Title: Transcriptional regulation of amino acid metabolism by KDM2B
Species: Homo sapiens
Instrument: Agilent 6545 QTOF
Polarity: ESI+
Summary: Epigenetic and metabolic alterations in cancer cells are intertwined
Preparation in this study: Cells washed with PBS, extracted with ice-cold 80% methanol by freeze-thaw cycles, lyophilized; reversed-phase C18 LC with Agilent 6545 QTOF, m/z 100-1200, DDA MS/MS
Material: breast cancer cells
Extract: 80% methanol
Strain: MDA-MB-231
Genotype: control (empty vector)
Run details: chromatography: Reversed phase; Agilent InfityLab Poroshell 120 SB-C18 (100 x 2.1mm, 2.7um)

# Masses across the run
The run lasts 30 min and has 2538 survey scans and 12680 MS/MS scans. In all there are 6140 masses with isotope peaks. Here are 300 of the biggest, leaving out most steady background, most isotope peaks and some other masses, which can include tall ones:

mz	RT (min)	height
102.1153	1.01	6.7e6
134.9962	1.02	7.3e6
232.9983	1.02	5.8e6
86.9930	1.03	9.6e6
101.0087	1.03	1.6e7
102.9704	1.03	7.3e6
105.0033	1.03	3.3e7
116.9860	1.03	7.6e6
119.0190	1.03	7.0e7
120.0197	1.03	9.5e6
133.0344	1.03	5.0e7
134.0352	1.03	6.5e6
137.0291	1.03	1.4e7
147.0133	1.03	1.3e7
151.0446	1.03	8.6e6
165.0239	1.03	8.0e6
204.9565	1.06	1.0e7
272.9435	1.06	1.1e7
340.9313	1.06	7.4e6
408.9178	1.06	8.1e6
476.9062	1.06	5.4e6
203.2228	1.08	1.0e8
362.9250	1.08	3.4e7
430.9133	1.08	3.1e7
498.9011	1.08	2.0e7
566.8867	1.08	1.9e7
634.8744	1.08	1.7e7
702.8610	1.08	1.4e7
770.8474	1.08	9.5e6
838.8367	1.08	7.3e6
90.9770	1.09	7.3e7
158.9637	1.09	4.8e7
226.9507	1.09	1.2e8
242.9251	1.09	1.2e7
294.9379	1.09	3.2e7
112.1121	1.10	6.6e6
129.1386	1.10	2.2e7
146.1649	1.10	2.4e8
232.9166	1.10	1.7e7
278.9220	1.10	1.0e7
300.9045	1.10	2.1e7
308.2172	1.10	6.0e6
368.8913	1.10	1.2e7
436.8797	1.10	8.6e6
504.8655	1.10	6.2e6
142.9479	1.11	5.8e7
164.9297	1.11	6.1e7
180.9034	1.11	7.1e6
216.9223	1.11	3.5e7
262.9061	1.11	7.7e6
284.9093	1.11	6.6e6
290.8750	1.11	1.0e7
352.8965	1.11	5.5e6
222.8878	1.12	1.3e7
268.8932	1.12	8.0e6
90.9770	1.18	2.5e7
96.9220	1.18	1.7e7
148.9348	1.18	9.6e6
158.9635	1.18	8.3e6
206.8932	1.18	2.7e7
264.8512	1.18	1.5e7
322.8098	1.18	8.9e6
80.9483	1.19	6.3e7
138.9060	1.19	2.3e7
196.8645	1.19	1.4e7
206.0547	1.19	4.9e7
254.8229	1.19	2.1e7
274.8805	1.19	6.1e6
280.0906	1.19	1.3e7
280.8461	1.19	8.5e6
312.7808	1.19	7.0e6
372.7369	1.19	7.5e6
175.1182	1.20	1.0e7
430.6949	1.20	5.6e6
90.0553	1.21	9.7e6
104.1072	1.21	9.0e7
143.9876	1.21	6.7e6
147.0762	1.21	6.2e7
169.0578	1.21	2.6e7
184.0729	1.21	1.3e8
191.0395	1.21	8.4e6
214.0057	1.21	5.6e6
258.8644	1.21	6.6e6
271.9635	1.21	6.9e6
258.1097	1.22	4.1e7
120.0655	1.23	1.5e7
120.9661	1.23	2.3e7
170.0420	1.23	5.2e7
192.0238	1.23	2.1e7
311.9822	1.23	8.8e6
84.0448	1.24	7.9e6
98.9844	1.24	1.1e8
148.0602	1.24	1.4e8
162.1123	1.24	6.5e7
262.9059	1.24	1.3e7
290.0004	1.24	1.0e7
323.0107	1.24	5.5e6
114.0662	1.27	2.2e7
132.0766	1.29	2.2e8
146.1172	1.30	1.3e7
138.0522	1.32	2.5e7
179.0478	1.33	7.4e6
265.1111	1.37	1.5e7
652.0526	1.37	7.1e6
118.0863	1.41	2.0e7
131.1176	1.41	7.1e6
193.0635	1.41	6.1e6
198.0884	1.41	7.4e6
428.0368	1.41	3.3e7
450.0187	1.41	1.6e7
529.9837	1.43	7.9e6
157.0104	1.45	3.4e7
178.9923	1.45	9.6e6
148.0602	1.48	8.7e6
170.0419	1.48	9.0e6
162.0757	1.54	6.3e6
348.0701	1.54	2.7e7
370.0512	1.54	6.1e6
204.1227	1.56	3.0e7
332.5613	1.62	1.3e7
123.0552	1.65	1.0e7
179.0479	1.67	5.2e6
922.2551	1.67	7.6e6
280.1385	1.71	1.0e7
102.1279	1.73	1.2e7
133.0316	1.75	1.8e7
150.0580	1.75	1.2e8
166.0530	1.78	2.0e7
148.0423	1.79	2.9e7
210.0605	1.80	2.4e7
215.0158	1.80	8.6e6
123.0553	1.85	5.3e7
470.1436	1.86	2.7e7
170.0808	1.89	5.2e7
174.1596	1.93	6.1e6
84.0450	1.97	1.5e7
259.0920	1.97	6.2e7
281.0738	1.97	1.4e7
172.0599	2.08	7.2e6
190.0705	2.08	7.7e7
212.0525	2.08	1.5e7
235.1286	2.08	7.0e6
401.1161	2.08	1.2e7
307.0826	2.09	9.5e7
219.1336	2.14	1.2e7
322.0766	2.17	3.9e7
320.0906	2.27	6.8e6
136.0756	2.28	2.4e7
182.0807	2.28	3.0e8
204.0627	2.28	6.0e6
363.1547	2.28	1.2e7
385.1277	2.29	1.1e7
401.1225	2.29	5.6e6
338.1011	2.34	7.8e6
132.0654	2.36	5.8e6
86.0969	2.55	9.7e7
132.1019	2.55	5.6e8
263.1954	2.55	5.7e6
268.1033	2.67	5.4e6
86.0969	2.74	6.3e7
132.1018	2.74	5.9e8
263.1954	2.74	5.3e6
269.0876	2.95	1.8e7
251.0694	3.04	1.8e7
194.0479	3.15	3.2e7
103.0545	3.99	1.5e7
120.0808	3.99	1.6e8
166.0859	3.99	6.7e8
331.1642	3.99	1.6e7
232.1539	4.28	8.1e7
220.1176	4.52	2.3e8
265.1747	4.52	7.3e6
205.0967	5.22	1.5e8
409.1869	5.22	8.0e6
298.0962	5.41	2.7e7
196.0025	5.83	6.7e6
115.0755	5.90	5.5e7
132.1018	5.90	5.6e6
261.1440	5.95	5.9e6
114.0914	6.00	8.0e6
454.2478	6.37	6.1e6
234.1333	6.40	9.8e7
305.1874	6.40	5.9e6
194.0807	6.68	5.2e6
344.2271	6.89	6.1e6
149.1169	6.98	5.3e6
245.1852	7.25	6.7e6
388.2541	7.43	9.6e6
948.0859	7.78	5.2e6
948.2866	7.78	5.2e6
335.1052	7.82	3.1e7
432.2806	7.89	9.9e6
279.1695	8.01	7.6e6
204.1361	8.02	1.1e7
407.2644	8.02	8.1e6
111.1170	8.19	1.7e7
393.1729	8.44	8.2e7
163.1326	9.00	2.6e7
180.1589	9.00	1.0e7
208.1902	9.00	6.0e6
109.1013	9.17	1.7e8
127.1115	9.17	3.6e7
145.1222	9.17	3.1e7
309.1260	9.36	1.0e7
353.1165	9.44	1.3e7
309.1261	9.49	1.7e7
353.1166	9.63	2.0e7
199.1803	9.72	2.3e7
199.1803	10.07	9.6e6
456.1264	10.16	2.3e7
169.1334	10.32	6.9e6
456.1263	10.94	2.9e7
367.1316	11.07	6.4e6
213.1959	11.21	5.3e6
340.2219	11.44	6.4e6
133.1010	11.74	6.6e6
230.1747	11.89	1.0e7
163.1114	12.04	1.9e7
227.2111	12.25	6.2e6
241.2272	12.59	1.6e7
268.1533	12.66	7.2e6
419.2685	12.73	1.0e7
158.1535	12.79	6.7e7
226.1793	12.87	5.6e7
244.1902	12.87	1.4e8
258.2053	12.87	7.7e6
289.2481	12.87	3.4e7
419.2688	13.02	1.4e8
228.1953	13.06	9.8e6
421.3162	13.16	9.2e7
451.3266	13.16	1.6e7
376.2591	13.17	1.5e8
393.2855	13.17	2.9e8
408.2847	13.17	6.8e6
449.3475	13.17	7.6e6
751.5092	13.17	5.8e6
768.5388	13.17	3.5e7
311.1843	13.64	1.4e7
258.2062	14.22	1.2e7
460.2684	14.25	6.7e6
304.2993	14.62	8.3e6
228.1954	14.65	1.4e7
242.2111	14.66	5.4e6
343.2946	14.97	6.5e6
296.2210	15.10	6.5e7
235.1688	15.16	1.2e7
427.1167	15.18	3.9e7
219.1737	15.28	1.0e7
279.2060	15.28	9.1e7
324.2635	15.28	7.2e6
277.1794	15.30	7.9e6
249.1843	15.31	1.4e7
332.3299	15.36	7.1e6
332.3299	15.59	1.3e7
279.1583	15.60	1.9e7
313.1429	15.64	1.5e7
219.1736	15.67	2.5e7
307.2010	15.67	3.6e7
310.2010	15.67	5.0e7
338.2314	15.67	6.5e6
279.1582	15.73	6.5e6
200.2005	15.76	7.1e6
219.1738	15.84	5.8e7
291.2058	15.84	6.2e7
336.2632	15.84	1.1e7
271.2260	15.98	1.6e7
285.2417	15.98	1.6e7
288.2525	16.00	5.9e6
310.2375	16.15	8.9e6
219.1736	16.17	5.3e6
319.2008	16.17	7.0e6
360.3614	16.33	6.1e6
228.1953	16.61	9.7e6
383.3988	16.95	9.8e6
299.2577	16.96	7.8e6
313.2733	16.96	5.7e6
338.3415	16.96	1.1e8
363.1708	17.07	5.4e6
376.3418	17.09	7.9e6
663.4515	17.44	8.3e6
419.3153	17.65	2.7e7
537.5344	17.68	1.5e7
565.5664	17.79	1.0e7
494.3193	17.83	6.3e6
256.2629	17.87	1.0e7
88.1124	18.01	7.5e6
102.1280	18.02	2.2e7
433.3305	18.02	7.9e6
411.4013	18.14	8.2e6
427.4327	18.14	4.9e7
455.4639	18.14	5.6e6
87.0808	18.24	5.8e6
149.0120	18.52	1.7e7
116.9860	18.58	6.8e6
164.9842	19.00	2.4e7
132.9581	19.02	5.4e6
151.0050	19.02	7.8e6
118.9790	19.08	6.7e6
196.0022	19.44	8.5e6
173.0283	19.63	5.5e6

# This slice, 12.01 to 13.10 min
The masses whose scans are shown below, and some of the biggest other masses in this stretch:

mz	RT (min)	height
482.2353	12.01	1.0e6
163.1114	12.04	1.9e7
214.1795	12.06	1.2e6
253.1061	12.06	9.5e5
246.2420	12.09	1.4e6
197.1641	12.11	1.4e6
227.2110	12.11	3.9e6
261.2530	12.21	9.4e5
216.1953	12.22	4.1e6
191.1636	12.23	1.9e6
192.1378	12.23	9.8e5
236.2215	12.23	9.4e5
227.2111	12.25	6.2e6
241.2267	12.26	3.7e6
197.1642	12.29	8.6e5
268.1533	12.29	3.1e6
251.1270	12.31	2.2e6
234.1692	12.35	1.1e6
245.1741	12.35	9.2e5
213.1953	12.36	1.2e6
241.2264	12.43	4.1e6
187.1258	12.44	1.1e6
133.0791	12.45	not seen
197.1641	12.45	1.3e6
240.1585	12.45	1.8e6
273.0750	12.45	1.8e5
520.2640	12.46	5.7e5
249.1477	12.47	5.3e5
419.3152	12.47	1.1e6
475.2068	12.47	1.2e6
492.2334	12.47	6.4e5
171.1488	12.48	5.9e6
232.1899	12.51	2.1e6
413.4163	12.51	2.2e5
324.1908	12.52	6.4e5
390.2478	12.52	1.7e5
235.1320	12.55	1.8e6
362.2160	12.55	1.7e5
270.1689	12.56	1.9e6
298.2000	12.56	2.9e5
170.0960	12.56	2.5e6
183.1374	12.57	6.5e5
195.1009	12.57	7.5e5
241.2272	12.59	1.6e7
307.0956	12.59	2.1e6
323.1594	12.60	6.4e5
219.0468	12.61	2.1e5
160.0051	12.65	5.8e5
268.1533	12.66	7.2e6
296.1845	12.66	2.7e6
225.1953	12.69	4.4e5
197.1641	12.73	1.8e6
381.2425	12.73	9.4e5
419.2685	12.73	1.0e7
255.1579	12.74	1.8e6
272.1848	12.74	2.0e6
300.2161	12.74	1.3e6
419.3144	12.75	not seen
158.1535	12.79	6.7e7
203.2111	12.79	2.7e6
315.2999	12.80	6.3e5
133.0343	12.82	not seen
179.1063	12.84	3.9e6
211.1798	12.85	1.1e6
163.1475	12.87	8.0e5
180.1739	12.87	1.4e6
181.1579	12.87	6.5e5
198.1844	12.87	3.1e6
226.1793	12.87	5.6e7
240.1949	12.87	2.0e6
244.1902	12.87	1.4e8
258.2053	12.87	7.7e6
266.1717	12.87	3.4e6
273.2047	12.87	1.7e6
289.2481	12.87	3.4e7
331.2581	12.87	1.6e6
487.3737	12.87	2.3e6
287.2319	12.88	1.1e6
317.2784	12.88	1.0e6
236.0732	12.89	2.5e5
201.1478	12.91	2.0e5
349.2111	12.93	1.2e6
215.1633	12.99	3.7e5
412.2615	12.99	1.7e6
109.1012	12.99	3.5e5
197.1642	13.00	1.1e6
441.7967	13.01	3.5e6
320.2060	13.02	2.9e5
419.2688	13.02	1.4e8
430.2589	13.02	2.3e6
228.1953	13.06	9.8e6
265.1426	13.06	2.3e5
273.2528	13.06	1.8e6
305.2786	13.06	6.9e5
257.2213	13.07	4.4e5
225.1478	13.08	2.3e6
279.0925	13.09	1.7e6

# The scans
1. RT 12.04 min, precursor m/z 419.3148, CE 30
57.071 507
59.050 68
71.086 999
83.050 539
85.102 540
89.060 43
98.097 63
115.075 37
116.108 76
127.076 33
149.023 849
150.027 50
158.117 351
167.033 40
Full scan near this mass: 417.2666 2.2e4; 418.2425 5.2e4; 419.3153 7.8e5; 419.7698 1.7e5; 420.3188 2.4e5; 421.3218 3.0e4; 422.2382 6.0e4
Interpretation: Likely formula C26H42O4 ([M+H]+, ion C26H43O4+). (p = 0.74).
Peak formulas, by exact mass:
m/z 149.023 C8H5O3+
m/z 85.102 C6H13+
m/z 83.050 C5H7O+
m/z 71.086 C5H11+
m/z 59.050 C3H7O+
m/z 57.071 C4H9+
Structure candidates for C26H42O4 [M+H]+, most likely first:
Diisononyl phthalate, CC(C)CCCCCCOC(=O)c1ccccc1C(=O)OCCCCCCC(C)C 8%
Octyl decyl phthalate, CCCCCCCCCCOC(=O)c1ccccc1C(=O)OCCCCCCCC 4%
Maxacalcitol, C=C1C(=CC=C2CCCC3(C)C2CCC3C(C)OCCC(C)(C)O)CC(O)CC1O 4%
other 84%

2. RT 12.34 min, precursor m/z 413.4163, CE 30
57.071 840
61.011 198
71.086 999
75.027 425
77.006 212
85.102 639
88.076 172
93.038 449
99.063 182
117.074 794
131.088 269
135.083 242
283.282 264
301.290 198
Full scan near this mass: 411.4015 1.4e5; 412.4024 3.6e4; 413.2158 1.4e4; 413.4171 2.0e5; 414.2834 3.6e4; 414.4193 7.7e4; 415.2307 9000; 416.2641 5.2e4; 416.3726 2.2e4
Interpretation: Low-mass fragments fit 88.076 C4H10NO+, 85.102 C6H13+.

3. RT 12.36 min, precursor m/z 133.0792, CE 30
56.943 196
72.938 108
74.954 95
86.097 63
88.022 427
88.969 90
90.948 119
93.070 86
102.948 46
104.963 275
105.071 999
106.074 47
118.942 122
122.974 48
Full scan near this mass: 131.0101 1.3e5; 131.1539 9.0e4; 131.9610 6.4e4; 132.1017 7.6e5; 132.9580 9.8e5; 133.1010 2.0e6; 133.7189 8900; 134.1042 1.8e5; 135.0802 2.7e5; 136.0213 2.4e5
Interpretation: Ion formula probably C5H13N2S+. Much of the strong signal is not assigned to this ion.

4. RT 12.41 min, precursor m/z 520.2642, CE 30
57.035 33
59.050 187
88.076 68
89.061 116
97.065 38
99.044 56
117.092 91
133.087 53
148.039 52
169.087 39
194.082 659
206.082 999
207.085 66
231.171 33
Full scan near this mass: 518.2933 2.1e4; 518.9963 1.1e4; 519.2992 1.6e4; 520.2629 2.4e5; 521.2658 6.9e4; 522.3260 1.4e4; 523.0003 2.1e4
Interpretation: Low-mass fragments fit 148.039 C8H6NO2+, 133.087 C6H13O3+, 117.092 C6H13O2+, 99.044 C5H7O2+, 89.061 C4H9O2+, 88.076 C4H10NO+. Candidate ion formulas, none certain: C26H38N3O8+, score 0.45.

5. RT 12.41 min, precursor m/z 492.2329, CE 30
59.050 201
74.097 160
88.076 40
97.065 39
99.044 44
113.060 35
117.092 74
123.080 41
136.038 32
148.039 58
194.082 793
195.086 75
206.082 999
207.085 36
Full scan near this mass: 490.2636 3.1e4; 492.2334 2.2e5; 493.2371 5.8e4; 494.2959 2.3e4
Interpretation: Candidate ion formulas, none certain: C24H34N3O8+, score 0.64. Top candidate: [M+H]+ of C24H33N3O8. If C24H34N3O8+: assigned ions: 206.082 C11H12NO3+, 194.082 C10H12NO3+, 148.039 C8H6NO2+, 123.080 C8H11O+, 117.092 C6H13O2+, 99.044 C5H7O2+, 88.076 C4H10NO+, 74.097 C4H12N+, 59.050 C3H7O+.

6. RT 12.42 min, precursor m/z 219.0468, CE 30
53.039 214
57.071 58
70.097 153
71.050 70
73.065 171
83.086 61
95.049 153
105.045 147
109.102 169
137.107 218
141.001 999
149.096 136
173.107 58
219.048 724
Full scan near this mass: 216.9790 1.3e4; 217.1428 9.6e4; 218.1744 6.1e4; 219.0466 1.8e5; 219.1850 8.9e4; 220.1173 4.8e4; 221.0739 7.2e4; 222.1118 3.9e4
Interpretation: Likely Diphenylsulfone, O=S(=O)(c1ccccc1)c1ccccc1 (C12H10O2S, [M+H]+). (p = 0.87).
Peak formulas, by exact mass:
m/z 219.048 precursor
m/z 141.001 C6H5O2S+ from *S(=O)(=O)c1ccccc1
m/z 95.049 C6H7O+
m/z 71.050 C4H7O+
m/z 53.039 C4H5+
Structure candidates for C12H10O2S [M+H]+, most likely first:
Diphenylsulfone, O=S(=O)(c1ccccc1)c1ccccc1 87%
other 13%

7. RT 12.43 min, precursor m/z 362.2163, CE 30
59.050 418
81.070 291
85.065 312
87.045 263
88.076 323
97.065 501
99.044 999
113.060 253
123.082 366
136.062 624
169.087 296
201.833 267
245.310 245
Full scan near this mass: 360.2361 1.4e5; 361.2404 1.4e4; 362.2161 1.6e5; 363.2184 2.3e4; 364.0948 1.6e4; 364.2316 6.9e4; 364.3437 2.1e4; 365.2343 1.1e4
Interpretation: Ion formula probably C17H32NO7+. (p = 0.72).
Peak formulas, by exact mass:
m/z 169.087 C9H13O3+
m/z 123.082 C8H11O+
m/z 113.060 C6H9O2+
m/z 99.044 C5H7O2+
m/z 97.065 C6H9O+
m/z 88.076 C4H10NO+
m/z 87.045 C4H7O2+
m/z 85.065 C5H9O+
m/z 81.070 C6H9+
m/z 59.050 C3H7O+
Structure candidates for C17H28O7 [M+NH4]+, most likely first:
Monic acid A, CC(=CC(=O)O)CC1OCC(CC2OC2C(C)C(C)O)C(O)C1O 13%
[6-oxo-6-(2-prop-2-enoyloxyethoxy)hexyl] 6-hydroxyhexanoate, C=CC(=O)OCCOC(=O)CCCCCOC(=O)CCCCCO 7%
other 80%

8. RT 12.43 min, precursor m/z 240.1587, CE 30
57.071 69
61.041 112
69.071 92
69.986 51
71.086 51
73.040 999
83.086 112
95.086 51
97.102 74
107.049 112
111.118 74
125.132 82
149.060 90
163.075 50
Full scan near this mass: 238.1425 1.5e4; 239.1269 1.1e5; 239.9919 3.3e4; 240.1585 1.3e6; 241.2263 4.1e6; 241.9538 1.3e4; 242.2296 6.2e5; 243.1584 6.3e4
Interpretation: Likely formula C13H18O3 ([M+NH4]+, ion C13H22NO3+). Much of the strong signal is not assigned to this ion.

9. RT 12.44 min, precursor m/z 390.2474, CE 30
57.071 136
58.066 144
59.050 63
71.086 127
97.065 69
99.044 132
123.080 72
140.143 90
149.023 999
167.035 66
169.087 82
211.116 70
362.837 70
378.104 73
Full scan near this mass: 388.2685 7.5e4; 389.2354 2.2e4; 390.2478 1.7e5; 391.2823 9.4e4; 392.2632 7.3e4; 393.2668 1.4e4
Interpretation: Ion formula probably C19H36NO7+. This spectrum alone may not be enough to confirm it. (p = 0.52).
Peak formulas, by exact mass:
m/z 169.087 C9H13O3+
m/z 167.035 C8H7O4+
m/z 149.023 C8H5O3+
m/z 123.080 C8H11O+
m/z 99.044 C5H7O2+
m/z 97.065 C6H9O+
m/z 71.086 C5H11+
m/z 59.050 C3H7O+
m/z 57.071 C4H9+

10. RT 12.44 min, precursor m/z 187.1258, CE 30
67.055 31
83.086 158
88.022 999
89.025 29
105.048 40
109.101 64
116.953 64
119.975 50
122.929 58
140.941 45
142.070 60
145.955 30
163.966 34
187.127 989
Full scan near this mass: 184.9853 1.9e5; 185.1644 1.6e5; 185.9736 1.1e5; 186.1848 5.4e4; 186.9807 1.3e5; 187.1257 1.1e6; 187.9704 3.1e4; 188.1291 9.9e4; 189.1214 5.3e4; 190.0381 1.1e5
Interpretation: Tentatively 3-cyclohexyl-1,1-dimethylthiourea, CN(C)C(=S)NC1CCCCC1 (C9H18N2S, [M+H]+). (p = 0.61).
Peak formulas, by exact mass:
m/z 187.127 precursor
m/z 142.070 C7H12NS+ loss of C2H7N
m/z 109.101 C8H13+ loss of CH6N2S
m/z 105.048 C3H9N2S+ loss of C6H10
m/z 88.022 C3H6NS+ loss of C6H13N
m/z 83.086 C6H11+
Structure candidates for C9H18N2S [M+H]+, most likely first:
3-cyclohexyl-1,1-dimethylthiourea, CN(C)C(=S)NC1CCCCC1 61%
other 39%

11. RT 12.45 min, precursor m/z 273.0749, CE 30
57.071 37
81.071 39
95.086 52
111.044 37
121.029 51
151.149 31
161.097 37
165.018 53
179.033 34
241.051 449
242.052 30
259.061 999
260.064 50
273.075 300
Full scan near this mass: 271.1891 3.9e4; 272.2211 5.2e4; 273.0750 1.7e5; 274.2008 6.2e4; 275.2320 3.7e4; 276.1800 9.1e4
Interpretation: Likely formula C15H12O5 ([M+H]+, ion C15H13O5+). (p = 0.98).
Peak formulas, by exact mass:
m/z 273.075 precursor
m/z 259.061 C14H11O5+ loss of CH2
m/z 241.051 C14H9O4+ loss of CH4O
m/z 165.018 C8H5O4+
m/z 121.029 C7H5O2+
Structure candidates for C15H12O5 [M+H]+, most likely first:
methyl 2-hydroxy-5-(2-hydroxybenzoyl)benzoate, COC(=O)c1cc(C(=O)c2ccccc2O)ccc1O 18%
other 82%

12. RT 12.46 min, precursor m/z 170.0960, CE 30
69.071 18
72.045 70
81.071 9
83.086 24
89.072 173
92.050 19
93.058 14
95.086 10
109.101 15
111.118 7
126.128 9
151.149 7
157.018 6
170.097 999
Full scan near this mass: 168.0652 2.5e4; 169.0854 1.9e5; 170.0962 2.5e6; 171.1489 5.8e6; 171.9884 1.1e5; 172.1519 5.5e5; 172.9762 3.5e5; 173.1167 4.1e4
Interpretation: The ion is C12H12N+.

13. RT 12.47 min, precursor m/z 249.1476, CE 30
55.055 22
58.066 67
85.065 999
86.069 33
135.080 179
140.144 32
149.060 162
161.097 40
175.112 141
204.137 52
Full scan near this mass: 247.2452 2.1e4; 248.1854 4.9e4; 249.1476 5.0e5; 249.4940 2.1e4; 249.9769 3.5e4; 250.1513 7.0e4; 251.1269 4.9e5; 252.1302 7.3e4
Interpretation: The ion is C15H21O3+. (p = 1.00).
Peak formulas, by exact mass:
m/z 175.112 C12H15O+ loss of C3H6O2
m/z 161.097 C11H13O+ loss of C4H8O2
m/z 149.060 C9H9O2+
m/z 135.080 C9H11O+
m/z 85.065 C5H9O+
Structure candidates for C15H20O3 [M+H]+, most likely first:
1-(4-ethoxyphenyl)-2-(1-methoxycyclobutyl)ethanone, CCOc1ccc(C(=O)CC2(OC)CCC2)cc1 8%
1-(4-ethoxyphenyl)-2-(oxan-2-yl)ethanone, CCOc1ccc(C(=O)CC2CCCCO2)cc1 5%
other 87%

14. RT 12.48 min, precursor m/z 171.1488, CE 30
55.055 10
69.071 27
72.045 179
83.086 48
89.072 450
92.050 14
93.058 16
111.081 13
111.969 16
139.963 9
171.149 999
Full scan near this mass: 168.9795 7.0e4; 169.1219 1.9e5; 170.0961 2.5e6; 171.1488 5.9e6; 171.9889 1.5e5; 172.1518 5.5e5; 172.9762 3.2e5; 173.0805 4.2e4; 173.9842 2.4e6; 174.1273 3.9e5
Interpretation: Tentatively 3-Cyclohexyl-1,1-dimethylurea, CN(C)C(=O)NC1CCCCC1 (C9H18N2O, [M+H]+). (p = 0.65).
Peak formulas, by exact mass:
m/z 171.149 precursor
m/z 89.072 C3H9N2O+ loss of C6H10
m/z 83.086 C6H11+ loss of C3H8N2O
m/z 72.045 C3H6NO+ loss of C6H13N
m/z 69.071 C5H9+
Structure candidates for C9H18N2O [M+H]+, most likely first:
3-Cyclohexyl-1,1-dimethylurea, CN(C)C(=O)NC1CCCCC1 65%
other 35%

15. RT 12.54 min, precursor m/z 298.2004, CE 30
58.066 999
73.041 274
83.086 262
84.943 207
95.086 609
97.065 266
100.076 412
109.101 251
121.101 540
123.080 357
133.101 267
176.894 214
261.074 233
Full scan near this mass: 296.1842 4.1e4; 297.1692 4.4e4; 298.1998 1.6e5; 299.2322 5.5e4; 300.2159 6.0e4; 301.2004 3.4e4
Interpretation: The ion is C16H28NO4+. (p = 0.99).
Peak formulas, by exact mass:
m/z 133.101 C10H13+
m/z 123.080 C8H11O+
m/z 121.101 C9H13+
m/z 109.101 C8H13+
m/z 100.076 C5H10NO+
m/z 97.065 C6H9O+
m/z 95.086 C7H11+
m/z 83.086 C6H11+
m/z 58.066 C3H8N+

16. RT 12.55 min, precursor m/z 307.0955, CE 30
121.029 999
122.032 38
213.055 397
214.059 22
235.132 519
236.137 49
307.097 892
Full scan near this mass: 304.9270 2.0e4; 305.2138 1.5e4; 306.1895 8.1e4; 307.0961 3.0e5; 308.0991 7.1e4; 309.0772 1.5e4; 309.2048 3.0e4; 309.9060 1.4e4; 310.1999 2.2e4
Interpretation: Likely formula C19H14O4 ([M+H]+, ion C19H15O4+). (p = 0.99).
Peak formulas, by exact mass:
m/z 307.097 precursor
m/z 213.055 C13H9O3+ loss of C6H6O
m/z 121.029 C7H5O2+
Structure candidates for C19H14O4 [M+H]+, most likely first:
O=C(c1ccc(O)cc1)c1ccc(O)cc1-c1ccc(O)cc1 11%
[4-(4-hydroxyphenoxy)phenyl]-(4-hydroxyphenyl)methanone, O=C(c1ccc(O)cc1)c1ccc(Oc2ccc(O)cc2)cc1 4%
O=C(c1ccc(O)cc1)c1ccc(O)c(-c2ccc(O)cc2)c1 3%
other 82%

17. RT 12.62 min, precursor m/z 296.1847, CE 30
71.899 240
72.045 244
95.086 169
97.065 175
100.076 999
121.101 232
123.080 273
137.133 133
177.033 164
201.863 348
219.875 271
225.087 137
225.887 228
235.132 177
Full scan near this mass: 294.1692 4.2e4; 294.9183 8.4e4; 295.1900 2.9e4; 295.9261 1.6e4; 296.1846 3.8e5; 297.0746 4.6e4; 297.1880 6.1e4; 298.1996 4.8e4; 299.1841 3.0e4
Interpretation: The ion is C16H26NO4+. (p = 0.92).
Peak formulas, by exact mass:
m/z 137.133 C10H17+
m/z 123.080 C8H11O+
m/z 121.101 C9H13+
m/z 100.076 C5H10NO+
m/z 97.065 C6H9O+
m/z 95.086 C7H11+
m/z 72.045 C3H6NO+

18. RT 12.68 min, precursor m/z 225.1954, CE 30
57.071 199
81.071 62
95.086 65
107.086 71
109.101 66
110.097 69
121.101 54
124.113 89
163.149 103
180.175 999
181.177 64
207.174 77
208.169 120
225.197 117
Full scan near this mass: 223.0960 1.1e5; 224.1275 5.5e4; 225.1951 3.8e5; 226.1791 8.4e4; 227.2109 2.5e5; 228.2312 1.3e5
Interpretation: The ion is C13H25N2O+. (p = 0.99).
Peak formulas, by exact mass:
m/z 225.197 precursor
m/z 180.175 C12H22N+ loss of CH3NO
m/z 163.149 C12H19+ loss of CH6N2O
m/z 124.113 C8H14N+
m/z 121.101 C9H13+
m/z 110.097 C7H12N+
m/z 109.101 C8H13+
m/z 107.086 C8H11+
m/z 95.086 C7H11+
m/z 81.071 C6H9+
m/z 57.071 C4H9+

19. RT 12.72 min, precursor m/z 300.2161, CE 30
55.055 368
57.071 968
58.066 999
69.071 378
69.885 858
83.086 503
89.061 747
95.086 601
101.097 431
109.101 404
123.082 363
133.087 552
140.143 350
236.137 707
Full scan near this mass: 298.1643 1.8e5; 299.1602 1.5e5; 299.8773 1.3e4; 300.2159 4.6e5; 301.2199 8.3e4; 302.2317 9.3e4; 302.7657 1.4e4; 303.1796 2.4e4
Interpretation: The ion is C16H30NO4+. (p = 0.97).
Peak formulas, by exact mass:
m/z 123.082 C8H11O+
m/z 109.101 C8H13+
m/z 101.097 C6H13O+
m/z 95.086 C7H11+
m/z 83.086 C6H11+
m/z 69.071 C5H9+
m/z 57.071 C4H9+
m/z 55.055 C4H7+

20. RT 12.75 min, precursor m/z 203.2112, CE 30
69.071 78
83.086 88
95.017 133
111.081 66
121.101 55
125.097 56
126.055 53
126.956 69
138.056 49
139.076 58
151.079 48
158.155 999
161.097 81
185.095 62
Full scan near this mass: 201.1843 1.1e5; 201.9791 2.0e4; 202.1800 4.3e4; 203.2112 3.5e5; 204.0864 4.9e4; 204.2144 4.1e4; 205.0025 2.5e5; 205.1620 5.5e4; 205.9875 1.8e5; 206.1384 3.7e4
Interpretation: The ion is C11H27N2O+. (p = 0.94).
Peak formulas, by exact mass:
m/z 158.155 C9H20NO+ loss of C2H7N
m/z 111.081 C7H11O+
m/z 83.086 C6H11+
m/z 69.071 C5H9+

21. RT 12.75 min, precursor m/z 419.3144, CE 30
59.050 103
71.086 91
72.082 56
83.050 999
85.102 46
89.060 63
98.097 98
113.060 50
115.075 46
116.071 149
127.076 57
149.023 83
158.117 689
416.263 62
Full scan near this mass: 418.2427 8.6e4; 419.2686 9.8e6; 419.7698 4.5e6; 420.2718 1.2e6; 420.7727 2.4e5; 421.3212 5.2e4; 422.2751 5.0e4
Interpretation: The ion is C26H43O4+. A better scan would help confirm this. (p = 0.93).
Peak formulas, by exact mass:
m/z 149.023 C8H5O3+
m/z 127.076 C7H11O2+
m/z 115.075 C6H11O2+
m/z 113.060 C6H9O2+
m/z 85.102 C6H13+
m/z 83.050 C5H7O+
m/z 71.086 C5H11+
m/z 59.050 C3H7O+
Structure candidates for C26H42O4 [M+H]+, most likely first:
Diisononyl phthalate, CC(C)CCCCCCOC(=O)c1ccccc1C(=O)OCCCCCCC(C)C 7%
Octyl decyl phthalate, CCCCCCCCCCOC(=O)c1ccccc1C(=O)OCCCCCCCC 3%
Maxacalcitol, C=C1C(=CC=C2CCCC3(C)C2CCC3C(C)OCCC(C)(C)O)CC(O)CC1O 3%
other 87%

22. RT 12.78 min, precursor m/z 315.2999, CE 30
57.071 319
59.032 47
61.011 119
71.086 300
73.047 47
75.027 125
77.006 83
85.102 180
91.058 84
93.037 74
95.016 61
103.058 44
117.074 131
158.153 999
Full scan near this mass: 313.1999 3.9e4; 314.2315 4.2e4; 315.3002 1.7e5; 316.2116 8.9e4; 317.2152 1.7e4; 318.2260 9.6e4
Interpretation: The ion is C18H39N2O2+.

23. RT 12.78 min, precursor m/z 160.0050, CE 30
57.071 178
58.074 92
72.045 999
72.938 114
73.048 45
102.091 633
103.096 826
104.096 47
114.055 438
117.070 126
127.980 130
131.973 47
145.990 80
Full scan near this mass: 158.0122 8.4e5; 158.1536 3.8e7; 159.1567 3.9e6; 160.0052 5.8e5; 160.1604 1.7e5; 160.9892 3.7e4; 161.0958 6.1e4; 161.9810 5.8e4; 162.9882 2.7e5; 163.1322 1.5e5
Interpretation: Reads as inorganic or metal-containing ion. A better scan would help confirm this. (p = 0.78)

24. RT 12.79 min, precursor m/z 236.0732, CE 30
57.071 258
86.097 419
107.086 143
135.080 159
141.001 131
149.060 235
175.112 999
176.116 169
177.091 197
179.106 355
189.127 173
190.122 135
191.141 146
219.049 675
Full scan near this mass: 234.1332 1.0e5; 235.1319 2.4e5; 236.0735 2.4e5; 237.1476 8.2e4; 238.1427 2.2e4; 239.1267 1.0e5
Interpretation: Ion formula probably C12H14NO2S+. A better scan would help confirm this.

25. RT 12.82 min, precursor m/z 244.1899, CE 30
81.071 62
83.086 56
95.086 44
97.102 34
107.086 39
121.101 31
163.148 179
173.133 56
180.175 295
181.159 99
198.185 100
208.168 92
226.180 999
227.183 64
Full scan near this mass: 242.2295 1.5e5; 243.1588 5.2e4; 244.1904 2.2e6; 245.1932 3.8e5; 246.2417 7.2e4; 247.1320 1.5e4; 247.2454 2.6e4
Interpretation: Likely formula C13H25NO3 ([M+H]+, ion C13H26NO3+).

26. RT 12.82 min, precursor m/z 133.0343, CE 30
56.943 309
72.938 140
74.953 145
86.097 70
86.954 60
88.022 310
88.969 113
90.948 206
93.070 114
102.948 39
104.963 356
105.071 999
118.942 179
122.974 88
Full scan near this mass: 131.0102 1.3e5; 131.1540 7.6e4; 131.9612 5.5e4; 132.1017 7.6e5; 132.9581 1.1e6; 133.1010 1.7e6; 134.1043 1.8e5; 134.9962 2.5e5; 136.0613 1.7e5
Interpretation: Reads as inorganic or metal-containing ion. A better scan would help confirm this. (p = 0.78)

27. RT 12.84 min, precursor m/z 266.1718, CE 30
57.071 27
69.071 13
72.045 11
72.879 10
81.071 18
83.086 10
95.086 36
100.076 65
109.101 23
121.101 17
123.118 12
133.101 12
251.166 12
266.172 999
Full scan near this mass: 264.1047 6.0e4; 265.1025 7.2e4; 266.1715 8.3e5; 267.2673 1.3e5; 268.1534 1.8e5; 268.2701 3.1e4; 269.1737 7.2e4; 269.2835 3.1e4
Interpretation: Appears at about the same time as scan 25, and the two masses fit one molecule, C13H25NO3, as [M+H]+ there and [M+Na]+ here. That would make the ion C13H25NNaO3+.
Peak formulas, by exact mass:
m/z 266.172 precursor
m/z 133.101 C10H13+
m/z 123.118 C9H15+
m/z 121.101 C9H13+
m/z 109.101 C8H13+
m/z 100.076 C5H10NO+
m/z 95.086 C7H11+
m/z 83.086 C6H11+
m/z 81.071 C6H9+
m/z 72.045 C3H6NO+
m/z 69.071 C5H9+
m/z 57.071 C4H9+

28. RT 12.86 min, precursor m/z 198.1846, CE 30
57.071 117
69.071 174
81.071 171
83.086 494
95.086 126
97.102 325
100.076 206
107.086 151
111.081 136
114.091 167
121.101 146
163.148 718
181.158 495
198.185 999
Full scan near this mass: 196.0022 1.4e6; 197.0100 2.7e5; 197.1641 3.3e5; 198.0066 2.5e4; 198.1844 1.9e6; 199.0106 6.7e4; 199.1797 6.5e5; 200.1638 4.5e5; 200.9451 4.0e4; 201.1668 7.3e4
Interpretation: The ion is C12H24NO+. (p = 1.00).
Peak formulas, by exact mass:
m/z 198.185 precursor
m/z 181.158 C12H21O+ loss of NH3
m/z 163.148 C12H19+ loss of H2O + NH3
m/z 121.101 C9H13+
m/z 114.091 C6H12NO+ loss of C6H12
m/z 111.081 C7H11O+ loss of C5H13N
m/z 107.086 C8H11+
m/z 100.076 C5H10NO+ loss of C7H14
m/z 97.102 C7H13+
m/z 95.086 C7H11+
m/z 83.086 C6H11+
m/z 81.071 C6H9+
m/z 69.071 C5H9+
m/z 57.071 C4H9+

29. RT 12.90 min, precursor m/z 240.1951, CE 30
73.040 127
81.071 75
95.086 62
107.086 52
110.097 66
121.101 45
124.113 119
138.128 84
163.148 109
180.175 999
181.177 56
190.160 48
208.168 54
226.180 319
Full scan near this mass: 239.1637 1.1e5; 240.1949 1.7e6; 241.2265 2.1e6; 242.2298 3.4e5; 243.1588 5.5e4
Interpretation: The ion is C14H26NO2+. (p = 0.99).
Peak formulas, by exact mass:
m/z 190.160 C13H20N+
m/z 180.175 C12H22N+ loss of C2H4O2
m/z 163.148 C12H19+ loss of C2H7NO2
m/z 138.128 C9H16N+
m/z 124.113 C8H14N+
m/z 121.101 C9H13+
m/z 110.097 C7H12N+
m/z 107.086 C8H11+
m/z 95.086 C7H11+
m/z 81.071 C6H9+

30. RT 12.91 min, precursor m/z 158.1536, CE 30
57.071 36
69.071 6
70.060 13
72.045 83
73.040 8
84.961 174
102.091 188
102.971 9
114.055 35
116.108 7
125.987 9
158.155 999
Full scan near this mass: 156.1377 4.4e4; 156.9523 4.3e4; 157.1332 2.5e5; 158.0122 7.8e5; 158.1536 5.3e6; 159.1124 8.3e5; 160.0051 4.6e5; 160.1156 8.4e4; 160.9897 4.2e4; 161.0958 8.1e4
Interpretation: Likely formula C9H19NO ([M+H]+, ion C9H20NO+). (p = 0.91).
Peak formulas, by exact mass:
m/z 158.155 precursor
m/z 102.091 C5H12NO+ loss of C4H8
m/z 72.045 C3H6NO+ loss of C6H14
m/z 57.071 C4H9+
Structure candidates for C9H19NO [M+H]+, most likely first:
N,N-dimethylheptanamide, CCCCCCC(=O)N(C)C 6%
N,N-dibutylformamide, CCCCN(C=O)CCCC 5%
other 89%

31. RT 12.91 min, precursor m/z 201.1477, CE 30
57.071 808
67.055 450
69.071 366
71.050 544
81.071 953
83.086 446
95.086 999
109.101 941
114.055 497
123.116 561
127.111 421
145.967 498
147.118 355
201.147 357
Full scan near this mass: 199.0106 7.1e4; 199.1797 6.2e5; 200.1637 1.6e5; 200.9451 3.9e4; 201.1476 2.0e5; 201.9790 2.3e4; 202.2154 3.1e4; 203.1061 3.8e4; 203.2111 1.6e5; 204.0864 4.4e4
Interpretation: Likely formula C11H20O3 ([M+H]+, ion C11H21O3+). (p = 0.92).
Peak formulas, by exact mass:
m/z 201.147 precursor
m/z 147.118 C11H15+ loss of 3 H2O
m/z 127.111 C8H15O+ loss of C3H6O2
m/z 123.116 C9H15+ loss of C2H6O3
m/z 109.101 C8H13+ loss of C3H8O3
m/z 95.086 C7H11+
m/z 83.086 C6H11+
m/z 81.071 C6H9+
m/z 71.050 C4H7O+
m/z 69.071 C5H9+
m/z 67.055 C5H7+
m/z 57.071 C4H9+

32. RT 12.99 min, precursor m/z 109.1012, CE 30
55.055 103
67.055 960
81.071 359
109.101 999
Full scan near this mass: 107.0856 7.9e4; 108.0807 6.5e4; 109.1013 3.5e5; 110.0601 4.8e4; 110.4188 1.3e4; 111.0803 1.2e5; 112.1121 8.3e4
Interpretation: The ion is C8H13+. A better scan would help confirm this. (p = 0.98).
Peak formulas, by exact mass:
m/z 109.101 precursor
m/z 81.071 C6H9+ loss of C2H4
m/z 67.055 C5H7+ loss of C3H6
m/z 55.055 C4H7+ loss of C4H6

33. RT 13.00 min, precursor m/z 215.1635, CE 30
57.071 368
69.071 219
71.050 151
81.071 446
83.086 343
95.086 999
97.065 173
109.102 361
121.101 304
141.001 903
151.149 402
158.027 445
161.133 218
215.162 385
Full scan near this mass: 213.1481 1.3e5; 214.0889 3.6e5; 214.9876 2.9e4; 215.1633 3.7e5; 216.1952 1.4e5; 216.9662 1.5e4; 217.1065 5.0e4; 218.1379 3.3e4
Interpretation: Likely formula C12H22O3 ([M+H]+, ion C12H23O3+). (p = 0.99).
Peak formulas, by exact mass:
m/z 215.162 precursor
m/z 161.133 C12H17+ loss of 3 H2O
m/z 151.149 C11H19+ loss of CH2O2 + H2O
m/z 121.101 C9H13+
m/z 109.102 C8H13+
m/z 97.065 C6H9O+
m/z 95.086 C7H11+
m/z 83.086 C6H11+
m/z 81.071 C6H9+
m/z 71.050 C4H7O+
m/z 69.071 C5H9+
m/z 57.071 C4H9+

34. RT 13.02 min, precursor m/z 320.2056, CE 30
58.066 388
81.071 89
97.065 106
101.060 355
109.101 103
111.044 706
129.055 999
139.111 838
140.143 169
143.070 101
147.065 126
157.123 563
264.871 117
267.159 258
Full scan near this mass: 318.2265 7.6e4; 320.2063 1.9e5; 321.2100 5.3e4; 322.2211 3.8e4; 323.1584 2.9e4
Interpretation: The ion is C15H30NO6+. (p = 0.99).
Peak formulas, by exact mass:
m/z 267.159 C15H23O4+ loss of 2 H2O + NH3
m/z 157.123 C9H17O2+
m/z 147.065 C6H11O4+
m/z 143.070 C7H11O3+
m/z 139.111 C9H15O+
m/z 129.055 C6H9O3+
m/z 111.044 C6H7O2+
m/z 109.101 C8H13+
m/z 101.060 C5H9O2+
m/z 97.065 C6H9O+
m/z 81.071 C6H9+

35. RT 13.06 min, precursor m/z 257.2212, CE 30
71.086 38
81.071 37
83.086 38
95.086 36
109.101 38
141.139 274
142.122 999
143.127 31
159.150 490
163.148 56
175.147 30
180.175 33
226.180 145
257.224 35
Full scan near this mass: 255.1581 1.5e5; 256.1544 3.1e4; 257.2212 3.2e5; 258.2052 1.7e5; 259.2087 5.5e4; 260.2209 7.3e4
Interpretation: Likely formula C14H28N2O2 ([M+H]+, ion C14H29N2O2+). (p = 0.93).
Peak formulas, by exact mass:
m/z 257.224 precursor
m/z 163.148 C12H19+
m/z 159.150 C8H19N2O+ loss of C6H10O
m/z 142.122 C8H16NO+
m/z 141.139 C8H17N2+
Structure candidates for C14H28N2O2 [M+H]+, most likely first:
N-[2-(hexanoylamino)ethyl]hexanamide, CCCCCC(=O)NCCNC(=O)CCCCC 36%
2-ethyl-N-[2-(2-ethylbutanoylamino)ethyl]butanamide, CCC(CC)C(=O)NCCNC(=O)C(CC)CC 6%
other 58%

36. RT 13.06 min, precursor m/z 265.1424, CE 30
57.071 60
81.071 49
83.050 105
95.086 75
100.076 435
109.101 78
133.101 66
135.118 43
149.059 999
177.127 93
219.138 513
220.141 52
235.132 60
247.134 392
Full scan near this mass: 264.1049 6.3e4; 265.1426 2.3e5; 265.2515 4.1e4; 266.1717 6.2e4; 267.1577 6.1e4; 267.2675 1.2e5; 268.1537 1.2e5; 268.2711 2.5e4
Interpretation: Likely formula C15H20O4 ([M+H]+, ion C15H21O4+). (p = 0.95).
Peak formulas, by exact mass:
m/z 247.134 C15H19O3+ loss of H2O
m/z 219.138 C14H19O2+ loss of CH2O2
m/z 149.059 C9H9O2+
m/z 135.118 C10H15+
m/z 133.101 C10H13+
m/z 109.101 C8H13+
m/z 95.086 C7H11+
m/z 83.050 C5H7O+
m/z 81.071 C6H9+
m/z 57.071 C4H9+

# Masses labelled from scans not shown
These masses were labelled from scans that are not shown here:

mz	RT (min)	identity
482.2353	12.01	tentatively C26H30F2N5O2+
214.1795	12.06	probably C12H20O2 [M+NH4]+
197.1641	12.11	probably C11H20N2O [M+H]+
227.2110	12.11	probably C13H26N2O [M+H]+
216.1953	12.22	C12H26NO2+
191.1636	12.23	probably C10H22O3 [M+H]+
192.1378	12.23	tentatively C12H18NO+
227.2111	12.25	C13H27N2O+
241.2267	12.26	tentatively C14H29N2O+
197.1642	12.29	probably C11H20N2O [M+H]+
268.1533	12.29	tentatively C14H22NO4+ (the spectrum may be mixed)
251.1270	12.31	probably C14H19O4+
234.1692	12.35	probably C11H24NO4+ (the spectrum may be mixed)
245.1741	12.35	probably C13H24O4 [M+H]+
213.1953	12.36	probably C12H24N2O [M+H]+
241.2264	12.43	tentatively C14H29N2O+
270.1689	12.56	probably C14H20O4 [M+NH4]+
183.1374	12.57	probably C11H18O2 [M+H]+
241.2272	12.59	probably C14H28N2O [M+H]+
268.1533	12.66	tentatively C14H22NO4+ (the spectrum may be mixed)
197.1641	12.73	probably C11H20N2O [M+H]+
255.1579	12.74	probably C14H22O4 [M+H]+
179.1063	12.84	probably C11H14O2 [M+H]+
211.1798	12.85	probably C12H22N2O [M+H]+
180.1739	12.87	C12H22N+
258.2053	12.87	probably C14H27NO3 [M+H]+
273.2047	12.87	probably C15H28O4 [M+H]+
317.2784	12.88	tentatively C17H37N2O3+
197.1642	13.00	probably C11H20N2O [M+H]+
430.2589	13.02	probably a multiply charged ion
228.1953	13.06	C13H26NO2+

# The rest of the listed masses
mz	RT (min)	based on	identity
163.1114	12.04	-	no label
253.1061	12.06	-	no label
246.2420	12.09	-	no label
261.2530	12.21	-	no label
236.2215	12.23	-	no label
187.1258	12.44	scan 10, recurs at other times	tentatively 3-cyclohexyl-1,1-dimethylthiourea, C9H18N2S [M+H]+ (perhaps background, or a peak's tail)
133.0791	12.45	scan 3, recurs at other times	tentatively C5H13N2S+ (the spectrum may be mixed) (not in the survey scan, so doubtful) (perhaps background, or a peak's tail)
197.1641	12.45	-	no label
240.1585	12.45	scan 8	probably C13H18O3 [M+NH4]+ (the spectrum may be mixed)
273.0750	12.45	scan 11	probably C15H12O5 [M+H]+
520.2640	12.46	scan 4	no label
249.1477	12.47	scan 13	C15H21O3+
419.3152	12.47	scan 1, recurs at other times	probably C26H42O4 [M+H]+ (perhaps background, or a peak's tail)
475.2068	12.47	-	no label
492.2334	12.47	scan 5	no label
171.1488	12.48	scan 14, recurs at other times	tentatively 3-Cyclohexyl-1,1-dimethylurea, C9H18N2O [M+H]+ (perhaps background, or a peak's tail)
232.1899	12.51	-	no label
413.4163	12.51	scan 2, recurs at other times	no label (perhaps background, or a peak's tail)
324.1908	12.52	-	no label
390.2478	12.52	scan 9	tentatively C19H36NO7+
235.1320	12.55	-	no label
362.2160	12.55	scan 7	tentatively C17H32NO7+
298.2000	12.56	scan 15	C16H28NO4+
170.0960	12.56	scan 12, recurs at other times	probably C12H12N+ (perhaps background, or a peak's tail)
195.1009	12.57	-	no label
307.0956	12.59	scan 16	probably C19H14O4 [M+H]+
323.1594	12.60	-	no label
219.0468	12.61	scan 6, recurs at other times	likely Diphenylsulfone, C12H10O2S [M+H]+, usually a lab contaminant (perhaps background, or a peak's tail)
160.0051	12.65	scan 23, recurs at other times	probably an inorganic or metal-containing ion (perhaps background, or a peak's tail)
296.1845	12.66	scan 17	C16H26NO4+
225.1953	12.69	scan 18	C13H25N2O+
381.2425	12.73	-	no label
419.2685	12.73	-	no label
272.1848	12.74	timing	probably [M+NH4]+ of the molecule that gives 255.1579 (C14H22O4)
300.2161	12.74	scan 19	C16H30NO4+
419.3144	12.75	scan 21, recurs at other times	probably C26H43O4+ (not in the survey scan, so doubtful) (perhaps background, or a peak's tail)
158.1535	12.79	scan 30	probably C9H19NO [M+H]+
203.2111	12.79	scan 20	C11H27N2O+
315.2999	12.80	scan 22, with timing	probably [2M+H]+ of the molecule that gives 158.1535 (C9H19NO)
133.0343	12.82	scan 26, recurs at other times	probably an inorganic or metal-containing ion (not in the survey scan, so doubtful) (perhaps background, or a peak's tail)
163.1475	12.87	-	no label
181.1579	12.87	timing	probably an in-source fragment of the molecule that gives 198.1844 (C12H24NO+)
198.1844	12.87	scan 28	C12H24NO+
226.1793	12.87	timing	probably [M+H-H2O]+ of the molecule that gives 244.1902 (C13H25NO3)
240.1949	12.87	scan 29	C14H26NO2+
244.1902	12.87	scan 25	probably C13H25NO3 [M+H]+
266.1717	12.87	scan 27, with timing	probably [M+Na]+ of the molecule that gives 244.1902 (C13H25NO3)
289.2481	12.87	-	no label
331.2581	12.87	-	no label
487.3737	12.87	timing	probably [2M+H]+ of the molecule that gives 244.1902 (C13H25NO3)
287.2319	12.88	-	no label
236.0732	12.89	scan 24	tentatively C12H14NO2S+
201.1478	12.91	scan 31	probably C11H20O3 [M+H]+
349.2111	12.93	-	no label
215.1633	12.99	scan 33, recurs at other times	probably C12H22O3 [M+H]+ (perhaps background, or a peak's tail)
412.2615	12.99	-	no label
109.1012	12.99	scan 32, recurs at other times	probably C8H13+ (perhaps background, or a peak's tail)
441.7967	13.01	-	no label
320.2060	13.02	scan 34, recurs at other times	C15H30NO6+ (perhaps background, or a peak's tail)
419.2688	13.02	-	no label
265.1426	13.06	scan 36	probably C15H20O4 [M+H]+
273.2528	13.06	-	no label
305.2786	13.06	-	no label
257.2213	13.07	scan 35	probably C14H28N2O2 [M+H]+
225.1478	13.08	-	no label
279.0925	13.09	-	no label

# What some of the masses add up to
- At 12.74 min, 2 masses probably come from one molecule, C14H22O4: 255.1579 [M+H]+ and 272.1848 [M+NH4]+.
- At 12.79 min, 2 masses probably come from one molecule, C9H19NO: 158.1535 [M+H]+ and 315.2999 [2M+H]+.
- At 12.87 min, 4 masses probably come from one molecule, C13H25NO3: 244.1902 [M+H]+, 266.1717 [M+Na]+, 226.1793 [M+H-H2O]+ and 487.3737 [2M+H]+.